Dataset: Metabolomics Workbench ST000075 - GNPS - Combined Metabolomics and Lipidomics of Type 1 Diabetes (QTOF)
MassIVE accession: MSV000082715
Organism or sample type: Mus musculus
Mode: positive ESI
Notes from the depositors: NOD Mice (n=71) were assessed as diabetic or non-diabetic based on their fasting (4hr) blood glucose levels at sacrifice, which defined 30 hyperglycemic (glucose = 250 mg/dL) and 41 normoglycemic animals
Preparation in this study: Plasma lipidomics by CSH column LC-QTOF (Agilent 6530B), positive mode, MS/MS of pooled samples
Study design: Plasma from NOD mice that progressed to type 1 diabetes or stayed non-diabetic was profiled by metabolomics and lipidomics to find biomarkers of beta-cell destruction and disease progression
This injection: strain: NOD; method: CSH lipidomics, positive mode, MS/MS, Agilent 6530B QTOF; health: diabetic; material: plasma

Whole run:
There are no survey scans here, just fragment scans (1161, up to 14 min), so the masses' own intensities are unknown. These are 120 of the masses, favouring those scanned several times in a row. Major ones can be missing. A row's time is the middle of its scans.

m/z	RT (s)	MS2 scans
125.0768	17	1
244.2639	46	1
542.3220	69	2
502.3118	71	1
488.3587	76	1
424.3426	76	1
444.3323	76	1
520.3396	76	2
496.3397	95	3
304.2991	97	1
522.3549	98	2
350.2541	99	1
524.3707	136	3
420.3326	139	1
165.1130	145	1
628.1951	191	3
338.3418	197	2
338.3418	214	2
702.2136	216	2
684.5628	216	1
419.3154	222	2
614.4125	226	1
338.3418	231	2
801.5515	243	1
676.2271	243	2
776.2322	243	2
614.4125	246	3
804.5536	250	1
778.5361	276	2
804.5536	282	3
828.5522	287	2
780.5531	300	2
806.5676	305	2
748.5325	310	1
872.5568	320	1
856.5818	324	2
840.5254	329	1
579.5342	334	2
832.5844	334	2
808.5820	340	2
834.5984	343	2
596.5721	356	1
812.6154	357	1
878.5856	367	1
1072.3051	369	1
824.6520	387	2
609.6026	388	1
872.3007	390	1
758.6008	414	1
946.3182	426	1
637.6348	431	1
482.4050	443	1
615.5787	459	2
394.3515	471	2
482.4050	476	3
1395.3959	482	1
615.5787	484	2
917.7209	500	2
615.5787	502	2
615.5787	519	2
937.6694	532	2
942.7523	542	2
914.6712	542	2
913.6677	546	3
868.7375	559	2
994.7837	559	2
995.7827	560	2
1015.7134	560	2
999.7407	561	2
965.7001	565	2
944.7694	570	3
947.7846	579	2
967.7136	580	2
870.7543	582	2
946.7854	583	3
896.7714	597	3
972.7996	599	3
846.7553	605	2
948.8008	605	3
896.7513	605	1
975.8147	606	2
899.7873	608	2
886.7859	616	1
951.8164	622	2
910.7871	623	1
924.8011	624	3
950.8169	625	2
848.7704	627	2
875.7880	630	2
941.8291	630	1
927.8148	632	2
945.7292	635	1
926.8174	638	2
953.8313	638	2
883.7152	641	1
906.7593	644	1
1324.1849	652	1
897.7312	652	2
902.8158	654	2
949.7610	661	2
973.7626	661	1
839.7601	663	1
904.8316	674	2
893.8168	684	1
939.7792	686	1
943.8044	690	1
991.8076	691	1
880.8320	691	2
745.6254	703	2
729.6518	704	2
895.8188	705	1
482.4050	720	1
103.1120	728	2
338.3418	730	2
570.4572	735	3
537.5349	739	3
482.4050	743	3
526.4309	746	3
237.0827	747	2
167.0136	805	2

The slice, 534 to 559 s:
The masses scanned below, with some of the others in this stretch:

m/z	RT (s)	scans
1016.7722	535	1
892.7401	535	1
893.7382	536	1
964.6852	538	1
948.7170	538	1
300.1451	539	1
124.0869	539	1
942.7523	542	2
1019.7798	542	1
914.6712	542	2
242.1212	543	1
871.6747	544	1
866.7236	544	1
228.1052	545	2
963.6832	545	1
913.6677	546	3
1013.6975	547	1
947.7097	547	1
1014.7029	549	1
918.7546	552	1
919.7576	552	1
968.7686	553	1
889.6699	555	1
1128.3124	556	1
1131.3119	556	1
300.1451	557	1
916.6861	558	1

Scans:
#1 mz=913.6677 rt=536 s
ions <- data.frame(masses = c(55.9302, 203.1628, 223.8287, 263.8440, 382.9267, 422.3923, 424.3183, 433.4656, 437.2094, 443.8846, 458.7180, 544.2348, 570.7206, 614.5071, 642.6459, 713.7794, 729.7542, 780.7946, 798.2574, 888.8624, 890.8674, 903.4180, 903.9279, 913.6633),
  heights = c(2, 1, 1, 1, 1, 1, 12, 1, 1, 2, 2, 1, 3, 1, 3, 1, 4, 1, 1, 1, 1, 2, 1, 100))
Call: Composition C57H94KO6+; not identified further. This ion alone may not settle the call.

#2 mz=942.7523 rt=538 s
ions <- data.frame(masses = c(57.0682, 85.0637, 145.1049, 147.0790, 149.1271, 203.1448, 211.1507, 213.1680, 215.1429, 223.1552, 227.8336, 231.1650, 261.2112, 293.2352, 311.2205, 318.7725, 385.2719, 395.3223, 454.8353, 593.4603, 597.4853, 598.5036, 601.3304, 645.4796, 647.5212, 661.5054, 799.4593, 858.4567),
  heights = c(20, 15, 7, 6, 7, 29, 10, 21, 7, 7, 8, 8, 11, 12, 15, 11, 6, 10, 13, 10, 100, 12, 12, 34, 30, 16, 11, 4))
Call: C61H100NO6+; most likely C61H96O6 as [M+NH4]+. No structure assigned. Confidence 0.85. Likely class: Glycerolipids.
Fragment ions:
  215.1429 = C15H19O+
  293.2352 = C18H31NO2+•
  311.2205 = C18H31O4+
  385.2719 = C25H37O3+
  597.4853 = C39H65O4+
  598.5036 = C35H68NO6+
  647.5212 = C40H71O6+
  661.5054 = C43H67NO4+•

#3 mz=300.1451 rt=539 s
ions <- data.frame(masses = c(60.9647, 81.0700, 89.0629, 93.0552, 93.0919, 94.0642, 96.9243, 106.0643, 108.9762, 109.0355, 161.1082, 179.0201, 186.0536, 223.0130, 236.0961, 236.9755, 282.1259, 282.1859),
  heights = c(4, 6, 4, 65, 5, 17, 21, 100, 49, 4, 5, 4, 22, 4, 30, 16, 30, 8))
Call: Low-mass fragments fit 106.0643 C7H8N+, 93.0552 C3H9O3+, 81.0700 C6H9+. Tentative formulas, best first: C14H22NO6+ 0.14. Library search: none.

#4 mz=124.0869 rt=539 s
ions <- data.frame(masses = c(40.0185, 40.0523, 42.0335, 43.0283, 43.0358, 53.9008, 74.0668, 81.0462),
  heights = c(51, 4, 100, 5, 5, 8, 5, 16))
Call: C6H10N3+; most likely C6H9N3 as [M+H]+. No structure assigned. Confidence 0.96.
Chance of each structure for C6H9N3 [M+H]+:
  Ampyzine, CN(C)c1cnccn1: 0.33
  none of these: 0.67
Fragment ions:
  40.0185 = C2H2N+ (C4H8N2 lost)
  42.0335 = C2H4N+ (C4H6N2 lost)

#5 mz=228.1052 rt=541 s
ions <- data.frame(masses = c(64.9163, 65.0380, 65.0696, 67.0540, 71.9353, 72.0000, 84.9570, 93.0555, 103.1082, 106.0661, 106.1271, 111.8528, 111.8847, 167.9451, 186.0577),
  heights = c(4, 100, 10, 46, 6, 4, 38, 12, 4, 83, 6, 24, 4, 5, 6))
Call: Best ion formula, uncertain: C11H18NO2S+.

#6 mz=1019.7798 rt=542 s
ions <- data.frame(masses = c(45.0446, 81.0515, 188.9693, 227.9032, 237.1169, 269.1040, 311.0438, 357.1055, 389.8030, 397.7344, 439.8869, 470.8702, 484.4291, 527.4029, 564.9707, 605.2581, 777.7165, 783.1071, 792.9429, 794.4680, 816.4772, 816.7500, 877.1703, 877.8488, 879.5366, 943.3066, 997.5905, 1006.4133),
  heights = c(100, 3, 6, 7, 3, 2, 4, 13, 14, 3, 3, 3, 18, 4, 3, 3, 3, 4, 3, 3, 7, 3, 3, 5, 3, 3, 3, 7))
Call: Best ion formula, uncertain: C59H108N2O9P+. Confidence 0.59.
Fragment ions:
  188.9693 = C4H2N2O5P+
  357.1055 = C11H22N2O9P+

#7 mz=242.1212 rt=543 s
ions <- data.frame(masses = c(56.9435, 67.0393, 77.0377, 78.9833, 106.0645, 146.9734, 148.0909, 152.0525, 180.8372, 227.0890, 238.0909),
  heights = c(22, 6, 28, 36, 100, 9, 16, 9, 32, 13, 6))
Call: Best ion formula, uncertain: C12H20NO2S+. This scan alone may not settle the call. Confidence 0.72.
Fragment ions:
  77.0377 = C6H5+ (C6H15NO2S lost)
  106.0645 = C7H8N+ (C5H12O2S lost)
  152.0525 = C8H10NS+ (C4H10O2 lost)

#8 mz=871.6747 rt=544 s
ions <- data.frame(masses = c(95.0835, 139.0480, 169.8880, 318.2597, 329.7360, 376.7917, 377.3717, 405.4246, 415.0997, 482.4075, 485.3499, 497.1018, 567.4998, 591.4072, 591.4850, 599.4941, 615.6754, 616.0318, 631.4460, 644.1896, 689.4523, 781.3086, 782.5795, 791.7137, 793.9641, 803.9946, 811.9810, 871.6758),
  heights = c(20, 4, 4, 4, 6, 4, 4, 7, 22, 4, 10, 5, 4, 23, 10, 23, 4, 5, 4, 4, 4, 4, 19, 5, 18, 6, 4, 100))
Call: Composition C55H92NaO6+; not identified further. This ion alone may not settle the call.

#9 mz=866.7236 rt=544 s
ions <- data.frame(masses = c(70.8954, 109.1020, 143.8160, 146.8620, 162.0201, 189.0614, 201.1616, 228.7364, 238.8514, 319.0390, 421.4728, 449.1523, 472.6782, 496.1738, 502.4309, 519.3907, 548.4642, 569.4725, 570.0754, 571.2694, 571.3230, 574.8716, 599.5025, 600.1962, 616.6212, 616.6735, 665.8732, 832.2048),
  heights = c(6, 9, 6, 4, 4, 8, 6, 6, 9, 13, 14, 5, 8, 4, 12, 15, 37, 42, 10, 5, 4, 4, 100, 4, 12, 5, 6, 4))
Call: Composition C55H96NO6+; not identified further. Confidence 0.97. Likely class: Glycerolipids.
Fragment ions:
  109.1020 = C8H13+
  519.3907 = C31H53NO5+•
  548.4642 = C34H62NO4+
  599.5025 = C39H67O4+
  616.6735 = C43H86N+

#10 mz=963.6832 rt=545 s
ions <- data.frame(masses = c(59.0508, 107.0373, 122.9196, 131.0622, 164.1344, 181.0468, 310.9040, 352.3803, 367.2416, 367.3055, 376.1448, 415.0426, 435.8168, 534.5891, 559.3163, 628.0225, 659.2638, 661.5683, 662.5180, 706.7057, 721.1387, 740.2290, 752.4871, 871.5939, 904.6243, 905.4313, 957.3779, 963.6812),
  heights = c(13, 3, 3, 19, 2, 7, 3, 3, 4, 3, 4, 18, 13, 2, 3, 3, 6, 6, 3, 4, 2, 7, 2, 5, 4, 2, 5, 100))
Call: Appears at about the same time as scan 2, and the two masses fit one molecule, C61H96O6, as [M+NH4]+ there and [M+K]+ here. That would make the ion C61H96KO6+.

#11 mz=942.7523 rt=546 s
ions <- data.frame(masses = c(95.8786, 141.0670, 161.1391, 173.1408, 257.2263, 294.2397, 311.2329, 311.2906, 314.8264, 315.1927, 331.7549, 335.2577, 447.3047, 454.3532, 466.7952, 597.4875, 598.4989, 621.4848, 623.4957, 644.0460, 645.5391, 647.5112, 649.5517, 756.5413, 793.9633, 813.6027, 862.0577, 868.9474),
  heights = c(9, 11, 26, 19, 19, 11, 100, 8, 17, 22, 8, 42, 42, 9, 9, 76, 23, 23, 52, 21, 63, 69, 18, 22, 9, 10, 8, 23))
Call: Best ion formula, uncertain: C61H100NO6+.

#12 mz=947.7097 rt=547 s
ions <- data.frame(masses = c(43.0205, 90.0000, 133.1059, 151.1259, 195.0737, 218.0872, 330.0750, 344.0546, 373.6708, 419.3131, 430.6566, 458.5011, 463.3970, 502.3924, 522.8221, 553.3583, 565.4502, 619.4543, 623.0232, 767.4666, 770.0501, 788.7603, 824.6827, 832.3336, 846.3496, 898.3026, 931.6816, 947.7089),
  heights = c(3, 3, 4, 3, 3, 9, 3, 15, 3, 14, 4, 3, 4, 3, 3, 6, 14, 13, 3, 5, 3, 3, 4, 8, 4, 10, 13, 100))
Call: Best ion formula, uncertain: C61H96NaO6+. This ion alone may not settle the call.

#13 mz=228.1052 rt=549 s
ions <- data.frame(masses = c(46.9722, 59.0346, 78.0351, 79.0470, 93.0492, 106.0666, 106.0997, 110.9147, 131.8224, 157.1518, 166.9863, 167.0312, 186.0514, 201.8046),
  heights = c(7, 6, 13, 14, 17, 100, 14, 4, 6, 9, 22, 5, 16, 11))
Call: Composition C11H18NO2S+; not identified further. This scan alone may not settle the call. Much of the strong signal is not assigned to this ion.

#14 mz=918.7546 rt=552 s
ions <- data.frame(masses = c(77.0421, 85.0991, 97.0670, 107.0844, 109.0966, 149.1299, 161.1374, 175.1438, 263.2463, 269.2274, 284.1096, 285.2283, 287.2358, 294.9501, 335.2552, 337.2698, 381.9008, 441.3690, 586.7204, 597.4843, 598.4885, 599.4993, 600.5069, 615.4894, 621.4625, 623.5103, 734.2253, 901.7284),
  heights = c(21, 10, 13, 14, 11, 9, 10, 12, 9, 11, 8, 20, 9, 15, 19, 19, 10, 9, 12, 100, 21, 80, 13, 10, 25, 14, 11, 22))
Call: Composition C59H100NO6+; not identified further.

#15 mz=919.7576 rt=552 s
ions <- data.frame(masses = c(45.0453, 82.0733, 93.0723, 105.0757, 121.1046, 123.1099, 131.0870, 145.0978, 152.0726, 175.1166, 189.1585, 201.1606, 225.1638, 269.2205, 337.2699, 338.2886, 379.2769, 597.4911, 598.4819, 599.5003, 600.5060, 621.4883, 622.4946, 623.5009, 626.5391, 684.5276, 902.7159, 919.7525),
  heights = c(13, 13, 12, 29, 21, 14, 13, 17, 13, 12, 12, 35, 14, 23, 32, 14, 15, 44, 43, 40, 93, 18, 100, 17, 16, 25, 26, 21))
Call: Best ion formula, uncertain: C59H100NO6+. What was isolated is the M+1 isotope of that ion.

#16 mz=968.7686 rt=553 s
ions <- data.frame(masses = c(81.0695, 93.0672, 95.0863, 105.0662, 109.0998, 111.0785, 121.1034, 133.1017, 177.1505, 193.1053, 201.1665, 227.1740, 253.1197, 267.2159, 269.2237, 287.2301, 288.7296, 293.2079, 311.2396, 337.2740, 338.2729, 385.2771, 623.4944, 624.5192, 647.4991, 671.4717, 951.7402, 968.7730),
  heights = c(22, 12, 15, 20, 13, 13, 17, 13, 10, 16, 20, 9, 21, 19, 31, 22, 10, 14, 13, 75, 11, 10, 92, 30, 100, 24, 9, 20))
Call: Composition C63H102NO6+; not identified further.

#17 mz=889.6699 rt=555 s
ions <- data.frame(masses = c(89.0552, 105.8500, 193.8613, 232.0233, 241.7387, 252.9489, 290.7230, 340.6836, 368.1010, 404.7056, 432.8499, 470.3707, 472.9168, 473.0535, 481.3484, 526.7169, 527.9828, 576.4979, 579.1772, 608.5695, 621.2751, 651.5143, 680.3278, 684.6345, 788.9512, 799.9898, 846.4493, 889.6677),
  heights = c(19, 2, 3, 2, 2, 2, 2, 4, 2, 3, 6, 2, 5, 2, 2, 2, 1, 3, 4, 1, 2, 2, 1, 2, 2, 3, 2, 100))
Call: Composition C55H94KO6+; not identified further. This ion alone may not settle the call.

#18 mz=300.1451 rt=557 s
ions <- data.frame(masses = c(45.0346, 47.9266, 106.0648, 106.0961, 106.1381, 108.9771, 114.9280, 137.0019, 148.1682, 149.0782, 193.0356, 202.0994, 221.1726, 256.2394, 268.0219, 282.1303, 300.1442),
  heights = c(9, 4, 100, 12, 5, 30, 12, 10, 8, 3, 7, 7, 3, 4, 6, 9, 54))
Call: Low-mass fragments fit 106.0648 C7H8N+. Tentative formulas, best first: C14H22NO6+ 0.09. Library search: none.

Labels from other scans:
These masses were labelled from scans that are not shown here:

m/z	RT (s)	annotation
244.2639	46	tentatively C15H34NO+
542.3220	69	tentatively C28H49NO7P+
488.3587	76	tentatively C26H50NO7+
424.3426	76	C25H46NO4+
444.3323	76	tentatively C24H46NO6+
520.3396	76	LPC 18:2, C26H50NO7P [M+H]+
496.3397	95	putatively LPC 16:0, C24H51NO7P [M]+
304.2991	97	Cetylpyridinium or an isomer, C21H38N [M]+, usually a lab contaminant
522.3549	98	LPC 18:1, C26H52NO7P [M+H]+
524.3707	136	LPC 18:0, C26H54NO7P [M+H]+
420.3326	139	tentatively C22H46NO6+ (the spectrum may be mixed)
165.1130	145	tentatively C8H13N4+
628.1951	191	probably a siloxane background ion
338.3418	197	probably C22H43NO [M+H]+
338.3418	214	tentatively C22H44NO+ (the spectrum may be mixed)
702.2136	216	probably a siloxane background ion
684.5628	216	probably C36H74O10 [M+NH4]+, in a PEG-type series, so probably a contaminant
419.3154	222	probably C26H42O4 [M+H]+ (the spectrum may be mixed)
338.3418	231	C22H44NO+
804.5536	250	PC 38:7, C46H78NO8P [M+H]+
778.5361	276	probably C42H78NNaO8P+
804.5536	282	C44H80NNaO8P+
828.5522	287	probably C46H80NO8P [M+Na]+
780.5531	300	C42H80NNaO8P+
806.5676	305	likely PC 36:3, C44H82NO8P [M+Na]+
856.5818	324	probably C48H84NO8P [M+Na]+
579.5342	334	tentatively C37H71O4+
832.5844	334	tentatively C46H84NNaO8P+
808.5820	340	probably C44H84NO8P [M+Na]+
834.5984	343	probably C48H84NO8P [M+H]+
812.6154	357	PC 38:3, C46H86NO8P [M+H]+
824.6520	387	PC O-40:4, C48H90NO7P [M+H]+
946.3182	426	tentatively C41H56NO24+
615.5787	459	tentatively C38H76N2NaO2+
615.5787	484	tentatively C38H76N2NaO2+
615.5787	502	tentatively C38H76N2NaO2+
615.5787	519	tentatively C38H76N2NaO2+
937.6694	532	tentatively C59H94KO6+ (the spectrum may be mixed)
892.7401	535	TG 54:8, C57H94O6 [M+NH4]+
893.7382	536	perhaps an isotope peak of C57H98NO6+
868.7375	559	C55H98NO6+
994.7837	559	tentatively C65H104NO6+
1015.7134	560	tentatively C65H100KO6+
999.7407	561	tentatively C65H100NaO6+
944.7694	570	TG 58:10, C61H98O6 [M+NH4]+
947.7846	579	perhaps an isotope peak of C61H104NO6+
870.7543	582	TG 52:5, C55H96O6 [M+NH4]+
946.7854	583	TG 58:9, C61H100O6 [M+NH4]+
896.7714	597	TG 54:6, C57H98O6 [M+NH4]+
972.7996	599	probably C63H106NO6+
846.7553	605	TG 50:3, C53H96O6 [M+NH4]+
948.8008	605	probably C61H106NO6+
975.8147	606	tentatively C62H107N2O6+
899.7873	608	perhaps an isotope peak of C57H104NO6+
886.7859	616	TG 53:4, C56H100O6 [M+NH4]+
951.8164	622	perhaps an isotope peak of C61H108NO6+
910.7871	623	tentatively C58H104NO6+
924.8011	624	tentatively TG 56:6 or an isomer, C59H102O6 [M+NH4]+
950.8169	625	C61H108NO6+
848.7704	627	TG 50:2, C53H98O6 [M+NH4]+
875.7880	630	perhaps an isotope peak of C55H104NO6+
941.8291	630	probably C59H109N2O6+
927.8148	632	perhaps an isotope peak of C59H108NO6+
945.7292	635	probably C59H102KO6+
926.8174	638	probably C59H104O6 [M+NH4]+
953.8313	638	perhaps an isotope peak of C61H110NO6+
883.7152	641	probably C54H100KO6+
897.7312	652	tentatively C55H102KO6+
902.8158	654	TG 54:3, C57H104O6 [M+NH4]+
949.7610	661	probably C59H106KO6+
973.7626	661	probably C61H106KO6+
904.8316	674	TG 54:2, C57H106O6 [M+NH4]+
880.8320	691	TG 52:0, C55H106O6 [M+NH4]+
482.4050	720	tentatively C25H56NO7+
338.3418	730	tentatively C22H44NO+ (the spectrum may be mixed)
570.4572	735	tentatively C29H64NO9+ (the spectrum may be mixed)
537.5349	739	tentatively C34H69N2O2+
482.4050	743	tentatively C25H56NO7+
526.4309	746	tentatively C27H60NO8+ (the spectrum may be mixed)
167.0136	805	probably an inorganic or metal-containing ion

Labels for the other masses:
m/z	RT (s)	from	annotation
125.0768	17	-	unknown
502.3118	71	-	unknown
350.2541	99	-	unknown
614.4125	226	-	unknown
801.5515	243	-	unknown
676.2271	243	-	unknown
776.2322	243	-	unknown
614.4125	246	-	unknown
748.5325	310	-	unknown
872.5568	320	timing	probably [M+K]+ of the molecule that gives 856.5818 (C48H84NO8P)
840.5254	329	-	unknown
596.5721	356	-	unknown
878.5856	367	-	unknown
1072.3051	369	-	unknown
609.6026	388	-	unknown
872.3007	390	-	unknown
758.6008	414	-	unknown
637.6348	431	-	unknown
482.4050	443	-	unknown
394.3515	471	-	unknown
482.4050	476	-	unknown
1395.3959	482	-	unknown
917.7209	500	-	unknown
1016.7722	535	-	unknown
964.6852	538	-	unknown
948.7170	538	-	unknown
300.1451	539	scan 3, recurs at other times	unknown (perhaps background, or a peak's tail)
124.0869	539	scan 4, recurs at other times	probably C6H9N3 [M+H]+ (perhaps background, or a peak's tail)
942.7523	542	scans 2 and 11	probably C61H96O6 [M+NH4]+
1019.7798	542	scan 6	tentatively C59H108N2O9P+
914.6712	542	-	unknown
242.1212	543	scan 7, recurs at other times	tentatively C12H20NO2S+ (perhaps background, or a peak's tail)
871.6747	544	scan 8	probably C55H92NaO6+
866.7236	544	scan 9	C55H96NO6+
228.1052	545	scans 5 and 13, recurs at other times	tentatively C11H18NO2S+ (perhaps background, or a peak's tail)
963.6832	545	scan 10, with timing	probably [M+K]+ of the molecule that gives 942.7523 (C61H96O6)
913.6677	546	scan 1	probably C57H94KO6+
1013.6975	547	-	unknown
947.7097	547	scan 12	tentatively C61H96NaO6+
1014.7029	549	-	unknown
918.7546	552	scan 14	probably C59H100NO6+
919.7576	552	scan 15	perhaps an isotope peak of C59H100NO6+
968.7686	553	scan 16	probably C63H102NO6+
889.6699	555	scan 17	probably C55H94KO6+
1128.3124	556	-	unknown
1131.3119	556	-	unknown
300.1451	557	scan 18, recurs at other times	unknown (perhaps background, or a peak's tail)
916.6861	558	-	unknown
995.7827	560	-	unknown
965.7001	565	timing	probably [M+K]+ of the molecule that gives 944.7694 (TG 58:10)
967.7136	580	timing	probably [M+K]+ of the molecule that gives 946.7854 (TG 58:9)
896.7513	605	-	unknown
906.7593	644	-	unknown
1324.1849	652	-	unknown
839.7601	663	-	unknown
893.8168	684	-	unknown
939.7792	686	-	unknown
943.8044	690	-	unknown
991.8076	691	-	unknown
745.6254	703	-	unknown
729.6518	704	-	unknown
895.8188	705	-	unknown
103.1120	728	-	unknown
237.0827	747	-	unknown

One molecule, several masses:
- At 324 s, 2 masses probably come from one molecule, C48H84NO8P: 856.5818 [M+Na]+ and 872.5568 [M+K]+.
- At 542 s, 2 masses probably come from one molecule, C61H96O6: 942.7523 [M+NH4]+ and 963.6832 [M+K]+.
- At 570 s, 2 masses probably come from one molecule, TG 58:10 (C61H98O6): 944.7694 [M+NH4]+ and 965.7001 [M+K]+.
- At 583 s, 2 masses probably come from one molecule, TG 58:9 (C61H100O6): 946.7854 [M+NH4]+ and 967.7136 [M+K]+.